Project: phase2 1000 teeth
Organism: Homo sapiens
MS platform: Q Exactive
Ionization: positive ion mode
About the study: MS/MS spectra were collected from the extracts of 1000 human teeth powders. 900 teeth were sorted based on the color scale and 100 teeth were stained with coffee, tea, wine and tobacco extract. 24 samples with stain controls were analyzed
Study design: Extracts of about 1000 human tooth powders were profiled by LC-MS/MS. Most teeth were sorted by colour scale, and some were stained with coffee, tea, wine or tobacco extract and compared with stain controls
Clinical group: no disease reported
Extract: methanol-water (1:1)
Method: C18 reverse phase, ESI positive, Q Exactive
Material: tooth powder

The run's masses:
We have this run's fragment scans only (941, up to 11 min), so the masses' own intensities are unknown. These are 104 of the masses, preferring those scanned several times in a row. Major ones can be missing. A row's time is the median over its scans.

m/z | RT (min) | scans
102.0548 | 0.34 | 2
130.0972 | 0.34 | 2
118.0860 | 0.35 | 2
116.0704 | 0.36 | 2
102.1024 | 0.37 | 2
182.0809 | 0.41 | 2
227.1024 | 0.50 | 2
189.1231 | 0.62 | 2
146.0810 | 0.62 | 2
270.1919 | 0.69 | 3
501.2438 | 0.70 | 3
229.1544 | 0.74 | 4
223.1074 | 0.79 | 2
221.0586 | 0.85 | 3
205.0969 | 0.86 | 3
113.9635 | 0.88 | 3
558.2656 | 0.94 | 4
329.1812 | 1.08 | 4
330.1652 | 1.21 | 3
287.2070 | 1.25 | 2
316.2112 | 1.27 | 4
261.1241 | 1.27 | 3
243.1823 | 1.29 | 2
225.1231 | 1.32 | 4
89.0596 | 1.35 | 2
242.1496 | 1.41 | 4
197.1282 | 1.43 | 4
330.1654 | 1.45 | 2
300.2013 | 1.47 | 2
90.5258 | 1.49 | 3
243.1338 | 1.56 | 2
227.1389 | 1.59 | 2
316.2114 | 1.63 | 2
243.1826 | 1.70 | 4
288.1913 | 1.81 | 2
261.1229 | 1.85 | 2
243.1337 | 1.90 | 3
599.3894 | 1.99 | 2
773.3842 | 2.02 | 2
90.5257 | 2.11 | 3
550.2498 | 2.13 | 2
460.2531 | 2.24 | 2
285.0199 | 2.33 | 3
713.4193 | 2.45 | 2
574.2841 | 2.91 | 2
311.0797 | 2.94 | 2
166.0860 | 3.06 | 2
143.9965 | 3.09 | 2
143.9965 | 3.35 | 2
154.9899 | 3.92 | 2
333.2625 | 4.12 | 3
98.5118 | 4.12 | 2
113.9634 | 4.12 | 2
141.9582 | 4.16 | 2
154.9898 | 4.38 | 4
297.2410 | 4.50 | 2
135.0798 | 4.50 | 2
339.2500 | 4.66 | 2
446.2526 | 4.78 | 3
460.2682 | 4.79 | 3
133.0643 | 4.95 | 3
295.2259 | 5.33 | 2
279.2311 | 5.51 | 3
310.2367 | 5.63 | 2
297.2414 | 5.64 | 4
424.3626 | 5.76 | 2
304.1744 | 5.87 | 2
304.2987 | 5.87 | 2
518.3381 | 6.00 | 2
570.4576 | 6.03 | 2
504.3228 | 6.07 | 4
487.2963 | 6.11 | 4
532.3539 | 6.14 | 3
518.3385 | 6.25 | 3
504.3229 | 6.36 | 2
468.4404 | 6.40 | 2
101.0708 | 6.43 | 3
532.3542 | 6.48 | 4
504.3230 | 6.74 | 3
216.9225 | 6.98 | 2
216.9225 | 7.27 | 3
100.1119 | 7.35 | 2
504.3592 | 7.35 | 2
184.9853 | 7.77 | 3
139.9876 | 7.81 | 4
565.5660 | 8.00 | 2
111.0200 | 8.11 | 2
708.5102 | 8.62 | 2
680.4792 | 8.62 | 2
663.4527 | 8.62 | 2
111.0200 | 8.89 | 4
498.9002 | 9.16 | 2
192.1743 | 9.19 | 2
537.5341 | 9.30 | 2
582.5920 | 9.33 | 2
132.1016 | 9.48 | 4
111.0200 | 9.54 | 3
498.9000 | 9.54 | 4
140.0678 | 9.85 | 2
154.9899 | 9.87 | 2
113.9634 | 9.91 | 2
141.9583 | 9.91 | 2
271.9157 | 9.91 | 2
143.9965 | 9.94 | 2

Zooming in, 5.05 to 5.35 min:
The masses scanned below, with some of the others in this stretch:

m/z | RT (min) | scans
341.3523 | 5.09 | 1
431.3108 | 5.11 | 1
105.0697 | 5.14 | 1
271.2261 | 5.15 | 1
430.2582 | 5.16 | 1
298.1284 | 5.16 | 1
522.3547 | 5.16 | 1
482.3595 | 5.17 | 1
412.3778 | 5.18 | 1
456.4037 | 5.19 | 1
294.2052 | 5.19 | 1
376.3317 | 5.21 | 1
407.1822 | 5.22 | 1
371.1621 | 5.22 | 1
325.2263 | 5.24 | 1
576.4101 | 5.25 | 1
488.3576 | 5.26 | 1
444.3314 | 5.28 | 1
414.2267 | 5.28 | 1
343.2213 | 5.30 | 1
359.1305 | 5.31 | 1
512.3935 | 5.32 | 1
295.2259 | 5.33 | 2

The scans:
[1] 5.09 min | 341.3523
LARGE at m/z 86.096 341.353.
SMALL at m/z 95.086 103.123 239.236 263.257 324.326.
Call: Ion C21H45N2O+, likely [M+H]+ of C21H44N2O; structure open.
Peak assignments:
341.353 precursor
324.326 C21H42NO+
103.123 C5H15N2+
95.086 C7H11+
86.096 C5H12N+
Chance of each structure for C21H44N2O [M+H]+:
N-(5-aminopentyl)hexadecanamide, CCCCCCCCCCCCCCCC(=O)NCCCCCN (in silico) (11%)
other (89%)

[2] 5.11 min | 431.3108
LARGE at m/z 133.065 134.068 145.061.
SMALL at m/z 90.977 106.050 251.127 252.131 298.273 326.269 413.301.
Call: Ion C22H43N2O6+, likely [M+H]+ of C22H42N2O6; structure open. Likely class: Carboxylic acids and derivatives.
Peak assignments:
413.301 C22H41N2O5+
326.269 C19H36NO3+
298.273 C18H36NO2+
145.061 C5H9N2O3+
133.065 C9H9O+
106.050 C3H8NO3+
Chance of each structure for C22H42N2O6 [M+H]+:
N-3-hydroxy-13-methyl-hexadecanoyl glycyl-serine, CC(C)CCCCCCCCCCCC(O)CC(=O)NCC(=O)NC(CO)C(=O)O (18%)
CCCCCCCCCCCCCCC(O)CC(=O)NCC(=O)NC(CO)C(=O)O (in silico) (6%)
other (76%)

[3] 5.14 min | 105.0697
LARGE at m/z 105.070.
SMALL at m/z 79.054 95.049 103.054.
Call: Ion formula C8H9+; adduct and structure open.
Peak assignments:
105.070 precursor
79.054 C6H7+

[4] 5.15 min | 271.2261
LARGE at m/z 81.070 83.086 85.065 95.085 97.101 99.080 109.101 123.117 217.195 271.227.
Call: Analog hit: 12-Hydroxy lauric acid | O=C(O)CCCCCCCCCCCO | [M+H]+ | delta +54.0470 | +C4H6. 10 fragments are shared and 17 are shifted. So [M+H]+ of C16H30O3. The link is tentative.
Peak assignments:
271.227 precursor
217.195 C16H25+
123.117 C9H15+
109.101 C8H13+
99.080 C6H11O+
97.101 C7H13+
95.085 C7H11+
85.065 C5H9O+
83.086 C6H11+
81.070 C6H9+

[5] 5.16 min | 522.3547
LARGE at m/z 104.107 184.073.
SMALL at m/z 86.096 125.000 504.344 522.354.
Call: Lipid: LPC 18:1 (C26H52NO7P, [M+H]+).
Peak assignments:
522.354 precursor
504.344 C26H51NO6P+
184.073 C5H15NO4P+
125.000 C2H6O4P+
104.107 C5H14NO+
86.096 C5H12N+

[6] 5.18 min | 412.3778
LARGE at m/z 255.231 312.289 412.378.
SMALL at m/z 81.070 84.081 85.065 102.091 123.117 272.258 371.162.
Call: Ion C25H50NO3+, likely [M+H]+ of C25H49NO3; structure open.
Peak assignments:
412.378 precursor
312.289 C19H38NO2+
272.258 C16H34NO2+
255.231 C16H31O2+
123.117 C9H15+
102.091 C5H12NO+
85.065 C5H9O+
Chance of each structure for C25H49NO3 [M+H]+:
CCCCCCCCCCCCCC(=O)OCCN1C(C)(C)CC(O)CC1(C)C (in silico) (18%)
other (82%)

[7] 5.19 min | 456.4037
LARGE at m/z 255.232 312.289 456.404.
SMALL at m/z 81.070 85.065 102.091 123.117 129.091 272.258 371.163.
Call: Ion formula C27H54NO4+; adduct and structure open.
Peak assignments:
456.404 precursor
312.289 C19H38NO2+
272.258 C16H34NO2+
255.232 C16H31O2+
129.091 C7H13O2+
123.117 C9H15+
102.091 C5H12NO+
85.065 C5H9O+
81.070 C6H9+

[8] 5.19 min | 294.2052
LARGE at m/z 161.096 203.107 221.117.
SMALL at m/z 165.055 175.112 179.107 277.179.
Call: Ion formula C17H28NO3+; adduct and structure open. Likely class: Benzene and substituted derivatives.
Peak assignments:
221.117 C13H17O3+
179.107 C11H15O2+
175.112 C12H15O+
165.055 C9H9O3+
161.096 C11H13O+

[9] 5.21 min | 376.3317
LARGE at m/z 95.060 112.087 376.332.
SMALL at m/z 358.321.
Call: Ion C23H42N3O+, likely [M+H]+ of C23H41N3O; structure open.
Peak assignments:
376.332 precursor
358.321 C23H40N3+
112.087 C5H10N3+
95.060 C5H7N2+

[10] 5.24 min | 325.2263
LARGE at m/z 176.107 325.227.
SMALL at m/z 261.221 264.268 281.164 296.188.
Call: Ion formula C21H29N2O+; adduct and structure open.
Peak assignments:
325.227 precursor
296.188 C19H24N2O+•
281.164 C18H21N2O+
176.107 C11H14NO+

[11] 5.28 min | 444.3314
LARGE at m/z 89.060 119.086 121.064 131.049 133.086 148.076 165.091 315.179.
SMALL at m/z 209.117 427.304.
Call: Ion formula C24H46NO6+; adduct and structure open.
Peak assignments:
427.304 C24H43O6+
315.179 C16H27O6+
209.117 C12H17O3+
165.091 C10H13O2+
131.049 C9H7O+
121.064 C8H9O+
119.086 C9H11+

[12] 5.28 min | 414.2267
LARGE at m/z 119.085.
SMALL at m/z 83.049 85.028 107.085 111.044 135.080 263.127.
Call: Ion formula C24H32NO5+; adduct and structure open.
Peak assignments:
263.127 C15H19O4+
135.080 C9H11O+
119.085 C9H11+
111.044 C6H7O2+
107.085 C8H11+
83.049 C5H7O+

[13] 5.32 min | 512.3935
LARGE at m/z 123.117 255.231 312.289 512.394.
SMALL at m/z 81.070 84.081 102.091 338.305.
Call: Tentative composition C29H54NO6+.
Peak assignments:
512.394 precursor
338.305 C21H40NO2+
312.289 C19H38NO2+
255.231 C16H31O2+
123.117 C9H15+
102.091 C5H12NO+
84.081 C5H10N+
81.070 C6H9+

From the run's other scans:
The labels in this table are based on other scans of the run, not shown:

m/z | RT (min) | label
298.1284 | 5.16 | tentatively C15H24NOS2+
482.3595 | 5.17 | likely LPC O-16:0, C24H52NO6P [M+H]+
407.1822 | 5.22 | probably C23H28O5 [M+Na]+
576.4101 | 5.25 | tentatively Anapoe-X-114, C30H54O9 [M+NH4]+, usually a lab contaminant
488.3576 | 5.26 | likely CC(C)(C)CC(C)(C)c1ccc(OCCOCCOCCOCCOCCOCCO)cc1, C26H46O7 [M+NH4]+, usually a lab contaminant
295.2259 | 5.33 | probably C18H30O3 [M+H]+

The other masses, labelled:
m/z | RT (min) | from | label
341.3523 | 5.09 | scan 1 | probably C21H44N2O [M+H]+
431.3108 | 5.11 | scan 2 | probably C22H42N2O6 [M+H]+
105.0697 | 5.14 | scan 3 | C8H9+
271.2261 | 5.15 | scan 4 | probably C16H30O3 [M+H]+
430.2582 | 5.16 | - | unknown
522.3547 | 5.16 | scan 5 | LPC 18:1, C26H52NO7P [M+H]+
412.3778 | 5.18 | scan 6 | probably C25H49NO3 [M+H]+
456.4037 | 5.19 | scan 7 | C27H54NO4+
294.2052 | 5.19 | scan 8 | C17H28NO3+
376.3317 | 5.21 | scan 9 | probably C23H41N3O [M+H]+
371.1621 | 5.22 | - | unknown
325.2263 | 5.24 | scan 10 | C21H29N2O+
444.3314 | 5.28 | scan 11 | C24H46NO6+
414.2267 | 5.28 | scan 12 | C24H32NO5+
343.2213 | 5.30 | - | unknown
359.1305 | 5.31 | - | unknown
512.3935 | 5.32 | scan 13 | tentatively C29H54NO6+